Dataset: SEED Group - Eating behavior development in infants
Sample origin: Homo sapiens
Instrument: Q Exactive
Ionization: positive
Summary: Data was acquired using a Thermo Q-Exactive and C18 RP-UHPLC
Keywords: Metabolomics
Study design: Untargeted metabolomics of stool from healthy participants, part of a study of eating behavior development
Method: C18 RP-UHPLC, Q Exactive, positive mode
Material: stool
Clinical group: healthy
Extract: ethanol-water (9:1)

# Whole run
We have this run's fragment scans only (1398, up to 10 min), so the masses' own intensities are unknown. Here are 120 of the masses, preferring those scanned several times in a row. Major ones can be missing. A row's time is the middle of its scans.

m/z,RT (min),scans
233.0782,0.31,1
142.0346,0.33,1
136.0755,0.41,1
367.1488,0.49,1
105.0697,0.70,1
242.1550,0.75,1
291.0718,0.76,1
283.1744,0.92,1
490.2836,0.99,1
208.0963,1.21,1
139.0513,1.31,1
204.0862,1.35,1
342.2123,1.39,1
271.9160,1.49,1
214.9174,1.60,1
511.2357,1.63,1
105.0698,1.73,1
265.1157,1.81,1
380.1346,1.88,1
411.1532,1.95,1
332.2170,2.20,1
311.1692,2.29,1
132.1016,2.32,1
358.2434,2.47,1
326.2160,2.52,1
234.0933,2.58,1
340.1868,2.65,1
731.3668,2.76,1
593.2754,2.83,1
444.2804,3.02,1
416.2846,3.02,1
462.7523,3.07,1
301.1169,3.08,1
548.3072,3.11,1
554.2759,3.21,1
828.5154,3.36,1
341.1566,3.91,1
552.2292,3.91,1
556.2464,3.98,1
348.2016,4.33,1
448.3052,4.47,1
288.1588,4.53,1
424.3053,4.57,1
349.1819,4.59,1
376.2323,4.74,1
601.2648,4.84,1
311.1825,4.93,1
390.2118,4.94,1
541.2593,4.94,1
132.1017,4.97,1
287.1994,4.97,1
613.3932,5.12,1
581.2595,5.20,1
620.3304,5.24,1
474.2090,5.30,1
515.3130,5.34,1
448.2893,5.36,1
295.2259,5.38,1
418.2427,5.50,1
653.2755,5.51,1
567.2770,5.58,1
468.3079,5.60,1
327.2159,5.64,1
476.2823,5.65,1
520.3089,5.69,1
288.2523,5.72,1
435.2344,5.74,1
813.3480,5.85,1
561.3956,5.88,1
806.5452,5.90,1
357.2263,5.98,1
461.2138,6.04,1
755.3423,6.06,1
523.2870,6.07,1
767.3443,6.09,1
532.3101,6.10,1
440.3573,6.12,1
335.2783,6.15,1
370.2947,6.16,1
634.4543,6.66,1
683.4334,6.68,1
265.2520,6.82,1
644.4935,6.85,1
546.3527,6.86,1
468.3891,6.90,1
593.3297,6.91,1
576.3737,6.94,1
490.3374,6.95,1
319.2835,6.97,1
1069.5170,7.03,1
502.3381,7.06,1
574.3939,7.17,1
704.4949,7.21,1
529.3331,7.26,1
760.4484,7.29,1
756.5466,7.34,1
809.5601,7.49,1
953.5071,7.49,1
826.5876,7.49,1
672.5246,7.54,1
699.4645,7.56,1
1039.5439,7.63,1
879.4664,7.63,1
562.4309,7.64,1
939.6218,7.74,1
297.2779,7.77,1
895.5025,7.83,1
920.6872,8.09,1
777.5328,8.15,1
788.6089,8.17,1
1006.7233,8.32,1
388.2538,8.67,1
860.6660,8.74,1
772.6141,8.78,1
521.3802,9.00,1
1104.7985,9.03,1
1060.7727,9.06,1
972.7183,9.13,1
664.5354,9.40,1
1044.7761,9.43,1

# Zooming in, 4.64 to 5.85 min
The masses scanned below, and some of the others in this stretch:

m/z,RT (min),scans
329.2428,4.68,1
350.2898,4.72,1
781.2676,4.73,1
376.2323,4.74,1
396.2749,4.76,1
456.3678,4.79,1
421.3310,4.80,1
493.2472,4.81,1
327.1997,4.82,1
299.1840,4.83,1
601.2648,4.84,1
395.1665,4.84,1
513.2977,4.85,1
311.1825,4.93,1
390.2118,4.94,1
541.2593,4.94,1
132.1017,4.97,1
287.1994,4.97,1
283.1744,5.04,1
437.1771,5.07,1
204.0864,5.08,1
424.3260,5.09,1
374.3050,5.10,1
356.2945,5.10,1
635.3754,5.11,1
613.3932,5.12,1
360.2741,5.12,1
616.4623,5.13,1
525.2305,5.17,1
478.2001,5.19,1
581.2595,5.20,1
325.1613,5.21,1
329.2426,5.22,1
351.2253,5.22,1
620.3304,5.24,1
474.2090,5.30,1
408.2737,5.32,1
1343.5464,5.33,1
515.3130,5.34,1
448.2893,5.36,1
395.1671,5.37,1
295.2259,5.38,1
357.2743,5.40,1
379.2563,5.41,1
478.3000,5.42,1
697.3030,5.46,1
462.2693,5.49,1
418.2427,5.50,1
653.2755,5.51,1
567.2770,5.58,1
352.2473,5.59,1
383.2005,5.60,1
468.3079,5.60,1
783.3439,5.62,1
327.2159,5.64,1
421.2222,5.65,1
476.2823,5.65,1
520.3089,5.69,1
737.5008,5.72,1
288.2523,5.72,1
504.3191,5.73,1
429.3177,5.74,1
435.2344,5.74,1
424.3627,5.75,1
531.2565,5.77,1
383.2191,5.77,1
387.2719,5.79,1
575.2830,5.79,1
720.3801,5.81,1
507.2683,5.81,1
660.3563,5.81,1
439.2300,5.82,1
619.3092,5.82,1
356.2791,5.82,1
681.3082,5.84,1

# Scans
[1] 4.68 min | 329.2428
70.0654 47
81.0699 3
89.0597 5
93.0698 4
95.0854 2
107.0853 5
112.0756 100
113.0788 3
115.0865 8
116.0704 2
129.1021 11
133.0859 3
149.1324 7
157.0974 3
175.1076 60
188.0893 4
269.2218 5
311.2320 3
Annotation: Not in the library, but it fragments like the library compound (CCCCCCCCCCCCCCCC(=O)NCCCC(NC(C)=O)C(=O)O) offset by -84.0939 = -C6H12. Ion C17H33N2O4+, neutral C17H32N2O4. Most simply C6H12 fewer (shorter chain), position undetermined. Treat the relationship as a lead only.
Peak assignments: 311.2320 C17H31N2O3+; 269.2218 C15H29N2O2+; 175.1076 C7H15N2O3+; 157.0974 C7H13N2O2+; 149.1324 C11H17+; 129.1021 C6H13N2O+; 116.0704 C5H10NO2+; 115.0865 C5H11N2O+; 112.0756 C6H10NO+; 107.0853 C8H11+; 95.0854 C7H11+; 93.0698 C7H9+; 81.0699 C6H9+; 70.0654 C4H8N+

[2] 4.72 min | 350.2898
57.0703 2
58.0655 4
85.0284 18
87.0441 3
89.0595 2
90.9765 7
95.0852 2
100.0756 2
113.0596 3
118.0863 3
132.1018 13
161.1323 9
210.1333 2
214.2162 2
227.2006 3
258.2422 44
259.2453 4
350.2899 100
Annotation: Composition C18H40NO5+; not identified further.
Peak assignments: 350.2899 precursor; 258.2422 C15H32NO2+; 214.2162 C13H28NO+; 210.1333 C8H20NO5+; 161.1323 C12H17+; 132.1018 C6H14NO2+; 118.0863 C5H12NO2+; 113.0596 C6H9O2+; 100.0756 C5H10NO+; 95.0852 C7H11+; 87.0441 C4H7O2+; 85.0284 C4H5O2+; 58.0655 C3H8N+; 57.0703 C4H9+

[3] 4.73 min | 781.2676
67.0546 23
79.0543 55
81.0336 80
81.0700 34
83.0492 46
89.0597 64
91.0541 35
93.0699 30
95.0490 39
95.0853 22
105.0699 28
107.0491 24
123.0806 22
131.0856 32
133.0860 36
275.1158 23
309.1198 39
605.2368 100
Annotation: Tentative composition C39H42N4NaO12+. Another ion of the same compound would help confirm this.
Peak assignments: 605.2368 C33H34N4NaO6+; 275.1158 C16H16N2NaO+; 131.0856 C10H11+; 123.0806 C8H11O+; 107.0491 C7H7O+; 105.0699 C8H9+; 95.0853 C7H11+; 95.0490 C6H7O+; 93.0699 C7H9+; 91.0541 C7H7+; 89.0597 C4H9O2+; 83.0492 C5H7O+; 81.0700 C6H9+; 81.0336 C5H5O+; 79.0543 C6H7+; 67.0546 C5H7+

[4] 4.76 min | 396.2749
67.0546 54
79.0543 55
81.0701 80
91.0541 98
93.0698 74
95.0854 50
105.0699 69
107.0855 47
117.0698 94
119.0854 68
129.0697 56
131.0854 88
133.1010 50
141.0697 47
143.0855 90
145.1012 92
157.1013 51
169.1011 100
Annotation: C22H38NO5+; most likely C22H34O5 as [M+NH4]+. No structure assigned.
Peak assignments: 169.1011 C13H13+; 157.1013 C12H13+; 145.1012 C11H13+; 143.0855 C11H11+; 141.0697 C11H9+; 131.0854 C10H11+; 129.0697 C10H9+; 119.0854 C9H11+; 117.0698 C9H9+; 107.0855 C8H11+; 105.0699 C8H9+; 95.0854 C7H11+; 93.0698 C7H9+; 91.0541 C7H7+; 81.0701 C6H9+; 79.0543 C6H7+; 67.0546 C5H7+

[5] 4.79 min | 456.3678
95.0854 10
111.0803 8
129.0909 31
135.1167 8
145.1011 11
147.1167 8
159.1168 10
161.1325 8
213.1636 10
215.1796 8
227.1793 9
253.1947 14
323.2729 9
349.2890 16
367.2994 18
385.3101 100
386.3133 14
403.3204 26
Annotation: Tentatively CC(O)C(O)CCC(C)C1CCC2C3C(O)CC4CC(O)CCC4(C)C3CC(O)C12C or a related isomer (C26H46O5, [M+NH4]+).
Peak assignments: 403.3204 C26H43O3+; 385.3101 C26H41O2+; 367.2994 C26H39O+; 323.2729 C24H35+; 227.1793 C17H23+; 215.1796 C16H23+; 213.1636 C16H21+; 161.1325 C12H17+; 159.1168 C12H15+; 147.1167 C11H15+; 145.1011 C11H13+; 135.1167 C10H15+; 129.0909 C7H13O2+; 111.0803 C7H11O+; 95.0854 C7H11+
Possible structures for C26H46O5 [M+NH4]+ (probability): 0.22 CC(O)C(O)CCC(C)C1CCC2C3C(O)CC4CC(O)CCC4(C)C3CC(O)C12C; 0.13 CC(CCC(O)CCO)C1CCC2C3C(O)CC4CC(O)CCC4(C)C3CC(O)C12C; 0.65 not listed

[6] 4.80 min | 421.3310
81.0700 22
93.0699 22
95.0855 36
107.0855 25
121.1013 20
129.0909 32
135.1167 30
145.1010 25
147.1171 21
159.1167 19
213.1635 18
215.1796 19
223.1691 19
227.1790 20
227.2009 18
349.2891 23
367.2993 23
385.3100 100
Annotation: Comes out with scan 5, and the two masses fit one molecule, C26H46O5, as [M+NH4]+ there and [M+H-H2O]+ here. The ion is then C26H45O4+.
Peak assignments: 385.3100 C26H41O2+; 367.2993 C26H39O+; 227.1790 C17H23+; 223.1691 C14H23O2+; 215.1796 C16H23+; 213.1635 C16H21+; 159.1167 C12H15+; 147.1171 C11H15+; 145.1010 C11H13+; 135.1167 C10H15+; 129.0909 C7H13O2+; 121.1013 C9H13+; 107.0855 C8H11+; 95.0855 C7H11+; 93.0699 C7H9+; 81.0700 C6H9+

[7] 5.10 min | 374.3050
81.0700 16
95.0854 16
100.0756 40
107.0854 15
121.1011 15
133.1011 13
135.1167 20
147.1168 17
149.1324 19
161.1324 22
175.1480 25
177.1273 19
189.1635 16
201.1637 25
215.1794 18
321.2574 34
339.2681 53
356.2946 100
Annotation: Composition C24H40NO2+; not identified further. Class: Steroids and steroid derivatives.
Peak assignments: 356.2946 C24H38NO+; 339.2681 C24H35O+; 321.2574 C24H33+; 215.1794 C16H23+; 201.1637 C15H21+; 189.1635 C14H21+; 177.1273 C12H17O+; 175.1480 C13H19+; 161.1324 C12H17+; 149.1324 C11H17+; 147.1168 C11H15+; 135.1167 C10H15+; 121.1011 C9H13+; 107.0854 C8H11+; 100.0756 C5H10NO+; 95.0854 C7H11+; 81.0700 C6H9+

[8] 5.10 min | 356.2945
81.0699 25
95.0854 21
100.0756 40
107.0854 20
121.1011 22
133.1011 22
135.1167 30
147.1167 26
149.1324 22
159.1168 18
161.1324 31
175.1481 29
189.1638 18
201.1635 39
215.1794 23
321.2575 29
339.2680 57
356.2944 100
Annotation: Composition C24H38NO+; not identified further. Class: Steroids and steroid derivatives.
Peak assignments: 356.2944 precursor; 339.2680 C24H35O+; 321.2575 C24H33+; 215.1794 C16H23+; 201.1635 C15H21+; 189.1638 C14H21+; 175.1481 C13H19+; 161.1324 C12H17+; 159.1168 C12H15+; 149.1324 C11H17+; 147.1167 C11H15+; 135.1167 C10H15+; 121.1011 C9H13+; 107.0854 C8H11+; 100.0756 C5H10NO+; 95.0854 C7H11+; 81.0699 C6H9+

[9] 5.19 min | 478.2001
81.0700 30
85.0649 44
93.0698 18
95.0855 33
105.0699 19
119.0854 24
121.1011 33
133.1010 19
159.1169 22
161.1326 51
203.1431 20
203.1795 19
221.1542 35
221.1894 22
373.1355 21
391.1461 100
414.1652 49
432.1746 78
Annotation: By mass alone: 161.1326 C12H17+, 159.1169 C12H15+, 121.1011 C9H13+, 119.0854 C9H11+, 105.0699 C8H9+, 95.0855 C7H11+, 93.0698 C7H9+, 85.0649 C5H9O+, 81.0700 C6H9+. No formula scored well. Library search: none.

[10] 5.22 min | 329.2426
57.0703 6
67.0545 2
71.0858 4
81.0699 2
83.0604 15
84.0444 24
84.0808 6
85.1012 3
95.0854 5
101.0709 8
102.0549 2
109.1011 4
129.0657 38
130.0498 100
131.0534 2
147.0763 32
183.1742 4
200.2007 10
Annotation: Level 2: C17H32N2O4 | [M+H]+ | CCCCCCCCCCCC(=O)NC(CCC(N)=O)C(=O)O Chain, branch and double-bond positions are not determined.
Peak assignments: 200.2007 C12H26NO+; 183.1742 C12H23O+; 147.0763 C5H11N2O3+; 130.0498 C5H8NO3+; 129.0657 C5H9N2O2+; 109.1011 C8H13+; 102.0549 C4H8NO2+; 101.0709 C4H9N2O+; 95.0854 C7H11+; 85.1012 C6H13+; 84.0444 C4H6NO+; 83.0604 C4H7N2+; 81.0699 C6H9+; 71.0858 C5H11+; 67.0545 C5H7+; 57.0703 C4H9+

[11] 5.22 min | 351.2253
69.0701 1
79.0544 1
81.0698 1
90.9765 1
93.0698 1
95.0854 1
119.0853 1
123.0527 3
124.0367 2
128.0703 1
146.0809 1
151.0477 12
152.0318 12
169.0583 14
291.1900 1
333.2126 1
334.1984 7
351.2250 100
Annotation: Comes out with scan 10, and together they fit one molecule, C17H32N2O4, as [M+H]+ there and [M+Na]+ here. So this ion is probably C17H32N2NaO4+.
Peak assignments: 351.2250 precursor; 334.1984 C17H29NNaO4+; 169.0583 C5H10N2NaO3+; 152.0318 C5H7NNaO3+; 151.0477 C5H8N2NaO2+; 146.0809 C6H12NO3+; 124.0367 C4H7NNaO2+; 123.0527 C4H8N2NaO+; 119.0853 C9H11+; 95.0854 C7H11+; 93.0698 C7H9+; 81.0698 C6H9+; 79.0544 C6H7+; 69.0701 C5H9+
Possible structures for C17H32N2O4 [M+Na]+ (probability): 0.17 5-amino-2-(dodecanoylamino)-5-oxopentanoic acid, CCCCCCCCCCCC(=O)NC(CCC(N)=O)C(=O)O; 0.83 not listed

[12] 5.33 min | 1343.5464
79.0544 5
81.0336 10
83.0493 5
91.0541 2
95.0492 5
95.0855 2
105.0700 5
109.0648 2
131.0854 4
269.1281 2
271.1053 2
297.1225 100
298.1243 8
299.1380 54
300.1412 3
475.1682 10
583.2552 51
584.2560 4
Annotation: By mass alone: 95.0492 C6H7O+, 83.0493 C5H7O+, 81.0336 C5H5O+, 79.0544 C6H7+. No formula scored well. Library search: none.

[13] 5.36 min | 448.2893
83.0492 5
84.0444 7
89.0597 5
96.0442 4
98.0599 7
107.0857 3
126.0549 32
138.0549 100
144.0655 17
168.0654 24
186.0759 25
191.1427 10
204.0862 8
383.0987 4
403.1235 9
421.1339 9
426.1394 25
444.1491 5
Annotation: C22H42NO8+; most likely C22H41NO8 as [M+H]+. No structure assigned.
Peak assignments: 204.0862 C8H14NO5+; 191.1427 C13H19O+; 186.0759 C8H12NO4+; 168.0654 C8H10NO3+; 144.0655 C6H10NO3+; 138.0549 C7H8NO2+; 126.0549 C6H8NO2+; 98.0599 C5H8NO+; 89.0597 C4H9O2+; 84.0444 C4H6NO+; 83.0492 C5H7O+
Possible structures for C22H41NO8 [M+H]+ (probability): 0.09 CC(=O)N(C(=O)CCCCCCCCCCCCCO)C1C(O)OC(CO)C(O)C1O (in silico); 0.05 CCCCCCCCCCCC(O)CC(=O)C1(O)OC(CO)C(O)C(O)C1NC(C)=O; 0.05 CCCCCCCCCCCC(O)CC(=O)OC1OC(CO)C(O)C(O)C1NC(C)=O; 0.81 not listed

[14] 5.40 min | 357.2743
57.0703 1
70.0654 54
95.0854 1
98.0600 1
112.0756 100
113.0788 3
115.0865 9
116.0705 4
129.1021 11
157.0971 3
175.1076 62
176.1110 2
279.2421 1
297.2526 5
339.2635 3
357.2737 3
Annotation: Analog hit: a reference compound | CCCCCCCCCCCCCCCC(=O)NCCCC(NC(C)=O)C(=O)O | [M+H]+ | delta -56.0626 | -C4H8. Likely C19H36N2O4, observed as [M+H]+. Probably C4H8 fewer (shorter chain); the site is not known. The formula is firmer than the structure.
Peak assignments: 357.2737 precursor; 339.2635 C19H35N2O3+; 297.2526 C17H33N2O2+; 175.1076 C7H15N2O3+; 157.0971 C7H13N2O2+; 129.1021 C6H13N2O+; 116.0705 C5H10NO2+; 115.0865 C5H11N2O+; 112.0756 C6H10NO+; 98.0600 C5H8NO+; 95.0854 C7H11+; 70.0654 C4H8N+; 57.0703 C4H9+

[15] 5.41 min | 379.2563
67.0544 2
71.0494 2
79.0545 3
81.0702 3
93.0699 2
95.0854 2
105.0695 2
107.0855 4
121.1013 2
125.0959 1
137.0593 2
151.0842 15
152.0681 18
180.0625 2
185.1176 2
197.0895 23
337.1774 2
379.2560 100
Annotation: Comes out with scan 14, and the two masses fit one molecule, C19H36N2O4, as [M+H]+ there and [M+Na]+ here. The ion is then C19H36N2NaO4+.
Peak assignments: 379.2560 precursor; 197.0895 C7H14N2NaO3+; 185.1176 C10H17O3+; 180.0625 C7H11NNaO3+; 152.0681 C6H11NNaO2+; 151.0842 C6H12N2NaO+; 137.0593 C8H9O2+; 121.1013 C9H13+; 107.0855 C8H11+; 105.0695 C8H9+; 95.0854 C7H11+; 93.0699 C7H9+; 81.0702 C6H9+; 79.0545 C6H7+; 71.0494 C4H7O+; 67.0544 C5H7+
Possible structures for C19H36N2O4 [M+Na]+ (probability): 0.13 CCCCCCCCCCCC(=O)NC(CCCNC(C)=O)C(=O)O (in silico); 0.04 2-(dodecanoylamino)-5-(ethylamino)-5-oxopentanoic acid, CCCCCCCCCCCC(=O)NC(CCC(=O)NCC)C(=O)O; 0.83 not listed

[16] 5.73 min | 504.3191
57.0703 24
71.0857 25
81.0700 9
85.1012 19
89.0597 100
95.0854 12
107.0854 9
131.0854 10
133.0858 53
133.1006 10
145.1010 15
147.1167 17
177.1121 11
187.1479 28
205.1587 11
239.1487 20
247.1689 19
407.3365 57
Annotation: Tentatively C12-alkyl-5-ethoxy-sulfate, CCCCCCCCCCCCOCCOCCOCCOCCOCCOS(=O)(=O)O or a related isomer (C22H46O9S, [M+NH4]+). A better scan would help confirm this.
Peak assignments: 407.3365 C22H47O6+; 247.1689 C16H23O2+; 239.1487 C10H23O6+; 205.1587 C14H21O+; 187.1479 C14H19+; 177.1121 C8H17O4+; 147.1167 C11H15+; 145.1010 C11H13+; 131.0854 C10H11+; 107.0854 C8H11+; 95.0854 C7H11+; 89.0597 C4H9O2+; 85.1012 C6H13+; 81.0700 C6H9+; 71.0857 C5H11+; 57.0703 C4H9+

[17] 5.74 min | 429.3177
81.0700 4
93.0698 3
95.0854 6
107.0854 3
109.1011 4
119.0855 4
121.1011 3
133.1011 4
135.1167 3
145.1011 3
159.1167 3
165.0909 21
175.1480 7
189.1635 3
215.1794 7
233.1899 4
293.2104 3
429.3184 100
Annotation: By mass alone: 159.1167 C12H15+, 145.1011 C11H13+, 135.1167 C10H15+, 121.1011 C9H13+, 119.0855 C9H11+, 109.1011 C8H13+, 107.0854 C8H11+, 95.0854 C7H11+, 93.0698 C7H9+, 81.0700 C6H9+. No formula scored well. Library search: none.

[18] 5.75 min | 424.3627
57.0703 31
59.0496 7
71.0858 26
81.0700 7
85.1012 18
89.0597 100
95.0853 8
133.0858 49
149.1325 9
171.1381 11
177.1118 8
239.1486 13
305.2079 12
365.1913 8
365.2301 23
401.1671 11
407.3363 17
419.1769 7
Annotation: Tentatively Laureth-5, CCCCCCCCCCCCOCCOCCOCCOCCOCCO or a related isomer (C22H46O6, [M+NH4]+).
Peak assignments: 407.3363 C22H47O6+; 239.1486 C10H23O6+; 171.1381 C10H19O2+; 149.1325 C11H17+; 95.0853 C7H11+; 85.1012 C6H13+; 81.0700 C6H9+; 71.0858 C5H11+; 59.0496 C3H7O+; 57.0703 C4H9+

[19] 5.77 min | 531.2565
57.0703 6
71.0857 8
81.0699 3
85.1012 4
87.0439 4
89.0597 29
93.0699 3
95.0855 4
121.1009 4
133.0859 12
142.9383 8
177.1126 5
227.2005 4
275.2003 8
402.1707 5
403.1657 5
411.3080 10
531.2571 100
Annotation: Appears at about the same time as scan 16, and together they fit one molecule, C22H46O9S, as [M+NH4]+ there and [M+2Na-H]+ here. From this scan alone: By mass alone: 121.1009 C9H13+, 95.0855 C7H11+, 93.0699 C7H9+, 89.0597 C4H9O2+, 87.0439 C4H7O2+, 85.1012 C6H13+, 81.0699 C6H9+, 71.0857 C5H11+, 57.0703 C4H9+. No formula scored well. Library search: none.

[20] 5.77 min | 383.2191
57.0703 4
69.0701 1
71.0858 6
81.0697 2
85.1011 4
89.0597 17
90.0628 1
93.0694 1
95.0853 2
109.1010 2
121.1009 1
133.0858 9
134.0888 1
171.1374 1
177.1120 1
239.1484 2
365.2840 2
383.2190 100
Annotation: C22H32NaO4+; most likely C22H32O4 as [M+Na]+. No structure assigned. A better scan would help confirm this.
Peak assignments: 383.2190 precursor; 171.1374 C10H19O2+; 121.1009 C9H13+; 109.1010 C8H13+; 95.0853 C7H11+; 93.0694 C7H9+; 85.1011 C6H13+; 81.0697 C6H9+; 71.0858 C5H11+; 69.0701 C5H9+; 57.0703 C4H9+

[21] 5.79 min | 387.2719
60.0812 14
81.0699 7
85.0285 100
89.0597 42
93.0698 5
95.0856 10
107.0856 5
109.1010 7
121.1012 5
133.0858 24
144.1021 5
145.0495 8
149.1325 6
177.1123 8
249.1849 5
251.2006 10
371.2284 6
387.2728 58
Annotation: By mass alone: 149.1325 C11H17+, 145.0495 C6H9O4+, 144.1021 C7H14NO2+, 121.1012 C9H13+, 109.1010 C8H13+, 95.0856 C7H11+, 89.0597 C4H9O2+, 85.0285 C4H5O2+, 81.0699 C6H9+, 60.0812 C3H10N+. No formula scored well. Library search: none.

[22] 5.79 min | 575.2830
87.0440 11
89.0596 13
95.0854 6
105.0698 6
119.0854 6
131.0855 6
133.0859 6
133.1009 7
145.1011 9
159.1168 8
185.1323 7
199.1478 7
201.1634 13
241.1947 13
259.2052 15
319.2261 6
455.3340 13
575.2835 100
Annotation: By mass alone: 159.1168 C12H15+, 145.1011 C11H13+, 131.0855 C10H11+, 119.0854 C9H11+, 105.0698 C8H9+, 95.0854 C7H11+, 89.0596 C4H9O2+, 87.0440 C4H7O2+. Tentative formulas, best first: C31H43O10+ 0.38. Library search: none.

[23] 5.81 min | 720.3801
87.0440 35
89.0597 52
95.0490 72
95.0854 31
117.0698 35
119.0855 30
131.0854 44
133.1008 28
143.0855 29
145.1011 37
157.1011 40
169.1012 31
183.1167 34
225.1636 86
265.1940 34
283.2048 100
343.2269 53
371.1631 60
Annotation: Tentative formulas, best first: C34H58NO15+ 0.71. Top candidate: [M+NH4]+ of C34H54O15. Under C34H58NO15+: fragment formulas: 371.1631 C25H23O3+, 343.2269 C22H31O3+, 283.2048 C20H27O+, 265.1940 C20H25+, 225.1636 C17H21+, 183.1167 C14H15+, 169.1012 C13H13+, 157.1011 C12H13+, 145.1011 C11H13+, 143.0855 C11H11+, 131.0854 C10H11+, 119.0855 C9H11+, 117.0698 C9H9+, 95.0854 C7H11+, 95.0490 C6H7O+, 89.0597 C4H9O2+, 87.0440 C4H7O2+. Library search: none.

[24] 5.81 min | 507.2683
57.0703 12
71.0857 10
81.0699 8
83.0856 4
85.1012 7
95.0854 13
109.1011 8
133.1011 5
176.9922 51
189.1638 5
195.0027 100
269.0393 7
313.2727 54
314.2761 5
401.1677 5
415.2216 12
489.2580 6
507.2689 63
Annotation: Likely the lipid LPG 16:0 (C22H45O9P, [M+Na]+).
Peak assignments: 507.2689 precursor; 489.2580 C22H43NaO8P+; 415.2216 C19H37NaO6P+; 313.2727 C19H37O3+; 195.0027 C3H9NaO6P+; 189.1638 C14H21+; 176.9922 C3H7NaO5P+; 109.1011 C8H13+; 95.0854 C7H11+; 85.1012 C6H13+; 83.0856 C6H11+; 81.0699 C6H9+; 71.0857 C5H11+; 57.0703 C4H9+

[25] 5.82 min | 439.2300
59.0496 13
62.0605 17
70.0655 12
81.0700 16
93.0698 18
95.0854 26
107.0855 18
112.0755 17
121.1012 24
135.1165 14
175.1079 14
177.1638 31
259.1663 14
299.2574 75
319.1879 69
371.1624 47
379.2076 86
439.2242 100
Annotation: Precursor loses C6H12O6 to 259.1663. By mass alone: 135.1165 C10H15+, 121.1012 C9H13+, 112.0755 C6H10NO+, 107.0855 C8H11+, 95.0854 C7H11+, 93.0698 C7H9+, 81.0700 C6H9+, 70.0655 C4H8N+, 62.0605 C2H8NO+, 59.0496 C3H7O+. No formula scored well. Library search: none.

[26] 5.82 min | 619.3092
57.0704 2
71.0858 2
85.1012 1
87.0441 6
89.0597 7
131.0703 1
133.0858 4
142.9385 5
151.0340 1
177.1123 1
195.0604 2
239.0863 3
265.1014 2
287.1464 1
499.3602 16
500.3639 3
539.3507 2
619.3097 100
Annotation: By mass alone: 131.0703 C6H11O3+, 89.0597 C4H9O2+, 87.0441 C4H7O2+, 85.1012 C6H13+, 71.0858 C5H11+, 57.0704 C4H9+. No formula scored well. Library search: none.

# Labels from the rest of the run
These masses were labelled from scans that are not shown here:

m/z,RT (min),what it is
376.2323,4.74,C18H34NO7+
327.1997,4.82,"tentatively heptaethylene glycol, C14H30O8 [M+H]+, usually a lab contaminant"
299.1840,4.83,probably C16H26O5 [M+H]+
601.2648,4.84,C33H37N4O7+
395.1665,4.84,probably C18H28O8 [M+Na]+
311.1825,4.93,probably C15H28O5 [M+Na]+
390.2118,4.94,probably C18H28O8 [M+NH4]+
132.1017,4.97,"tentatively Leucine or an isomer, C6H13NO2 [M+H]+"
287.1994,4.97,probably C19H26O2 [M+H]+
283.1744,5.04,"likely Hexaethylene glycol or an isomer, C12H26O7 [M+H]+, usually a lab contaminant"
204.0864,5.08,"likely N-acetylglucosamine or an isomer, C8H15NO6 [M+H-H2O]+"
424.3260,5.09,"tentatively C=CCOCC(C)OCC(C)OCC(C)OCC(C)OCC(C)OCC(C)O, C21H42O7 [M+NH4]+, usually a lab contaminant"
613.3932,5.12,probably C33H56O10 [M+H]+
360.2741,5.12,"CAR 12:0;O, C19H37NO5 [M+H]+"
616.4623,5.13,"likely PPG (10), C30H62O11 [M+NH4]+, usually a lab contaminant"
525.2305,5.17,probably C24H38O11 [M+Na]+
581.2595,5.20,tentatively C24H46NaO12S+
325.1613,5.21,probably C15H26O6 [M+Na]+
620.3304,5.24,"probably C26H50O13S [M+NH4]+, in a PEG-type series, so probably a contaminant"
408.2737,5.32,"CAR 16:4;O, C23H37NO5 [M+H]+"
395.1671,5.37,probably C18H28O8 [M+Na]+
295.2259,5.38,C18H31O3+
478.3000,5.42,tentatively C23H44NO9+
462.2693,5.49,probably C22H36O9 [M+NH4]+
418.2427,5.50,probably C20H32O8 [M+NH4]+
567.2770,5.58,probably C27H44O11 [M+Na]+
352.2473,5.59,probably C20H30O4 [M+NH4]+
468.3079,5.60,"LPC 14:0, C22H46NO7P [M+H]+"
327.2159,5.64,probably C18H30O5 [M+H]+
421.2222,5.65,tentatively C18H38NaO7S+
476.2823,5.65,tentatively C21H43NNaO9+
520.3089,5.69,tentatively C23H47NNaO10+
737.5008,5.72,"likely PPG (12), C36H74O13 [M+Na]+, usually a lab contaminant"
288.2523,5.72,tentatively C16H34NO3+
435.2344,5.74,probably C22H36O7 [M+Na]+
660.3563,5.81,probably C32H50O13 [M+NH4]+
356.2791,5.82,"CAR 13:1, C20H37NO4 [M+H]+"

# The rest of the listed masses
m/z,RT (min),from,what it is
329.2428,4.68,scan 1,C17H33N2O4+
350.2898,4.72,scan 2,C18H40NO5+
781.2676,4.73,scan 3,tentatively C39H42N4NaO12+
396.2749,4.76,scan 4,probably C22H34O5 [M+NH4]+
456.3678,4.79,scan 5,"tentatively CC(O)C(O)CCC(C)C1CCC2C3C(O)CC4CC(O)CCC4(C)C3CC(O)C12C or an isomer, C26H46O5 [M+NH4]+"
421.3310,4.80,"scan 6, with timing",probably [M+H-H2O]+ of the molecule that gives 456.3678 (C26H46O5)
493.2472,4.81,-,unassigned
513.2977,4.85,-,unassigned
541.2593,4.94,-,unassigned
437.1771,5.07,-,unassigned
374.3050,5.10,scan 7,C24H40NO2+
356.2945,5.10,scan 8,C24H38NO+
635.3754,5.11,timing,probably [M+Na]+ of the molecule that gives 613.3932 (C33H56O10)
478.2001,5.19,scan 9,unassigned
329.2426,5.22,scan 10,"putatively CCCCCCCCCCCC(=O)NC(CCC(N)=O)C(=O)O or an isomer, C17H32N2O4 [M+H]+"
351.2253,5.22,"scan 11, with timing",probably [M+Na]+ of the molecule that gives 329.2426 (putatively CCCCCCCCCCCC(=O)NC(CCC(N)=O)C(=O)O or an isomer)
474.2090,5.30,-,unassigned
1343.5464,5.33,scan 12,unassigned
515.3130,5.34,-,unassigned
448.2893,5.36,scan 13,probably C22H41NO8 [M+H]+
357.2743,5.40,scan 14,probably C19H36N2O4 [M+H]+
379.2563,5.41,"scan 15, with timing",probably [M+Na]+ of the molecule that gives 357.2743 (C19H36N2O4)
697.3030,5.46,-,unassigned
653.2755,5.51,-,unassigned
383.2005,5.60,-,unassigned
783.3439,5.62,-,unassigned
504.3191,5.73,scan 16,"tentatively C12-alkyl-5-ethoxy-sulfate or an isomer, C22H46O9S [M+NH4]+, usually a lab contaminant"
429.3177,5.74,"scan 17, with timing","probably [M+Na]+ of the molecule that gives 424.3627 (tentatively Laureth-5 or an isomer), usually a lab contaminant"
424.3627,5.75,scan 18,"tentatively Laureth-5 or an isomer, C22H46O6 [M+NH4]+, usually a lab contaminant"
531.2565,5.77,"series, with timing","probably [M+2Na-H]+ of the molecule that gives 504.3191 (tentatively C12-alkyl-5-ethoxy-sulfate or an isomer), usually a lab contaminant"
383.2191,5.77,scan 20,probably C22H32O4 [M+Na]+
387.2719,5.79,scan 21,unassigned
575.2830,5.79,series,"probably a PEG-type polymer or detergent, in a series 44.026 Da apart in neutral mass"
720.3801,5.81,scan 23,unassigned
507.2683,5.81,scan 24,"likely LPG 16:0, C22H45O9P [M+Na]+"
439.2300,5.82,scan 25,unassigned
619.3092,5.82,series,"probably a PEG-type polymer or detergent, in a series 44.026 Da apart in neutral mass"
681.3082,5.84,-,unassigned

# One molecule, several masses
- At 4.79 min, 2 masses probably come from one molecule, tentatively CC(O)C(O)CCC(C)C1CCC2C3C(O)CC4CC(O)CCC4(C)C3CC(O)C12C or an isomer (C26H46O5): 456.3678 [M+NH4]+ and 421.3310 [M+H-H2O]+.
- At 5.12 min, 2 masses probably come from one molecule, C33H56O10: 613.3932 [M+H]+ and 635.3754 [M+Na]+.
- At 5.22 min, 2 masses probably come from one molecule, putatively CCCCCCCCCCCC(=O)NC(CCC(N)=O)C(=O)O or an isomer (C17H32N2O4): 329.2426 [M+H]+ and 351.2253 [M+Na]+.
- At 5.40 min, 2 masses probably come from one molecule, C19H36N2O4: 357.2743 [M+H]+ and 379.2563 [M+Na]+.
- At 5.73 min, 2 masses probably come from one molecule, tentatively C12-alkyl-5-ethoxy-sulfate or an isomer (C22H46O9S), usually a lab contaminant: 504.3191 [M+NH4]+ and 531.2565 [M+2Na-H]+.
- At 5.75 min, 2 masses probably come from one molecule, tentatively Laureth-5 or an isomer (C22H46O6), usually a lab contaminant: 424.3627 [M+NH4]+ and 429.3177 [M+Na]+.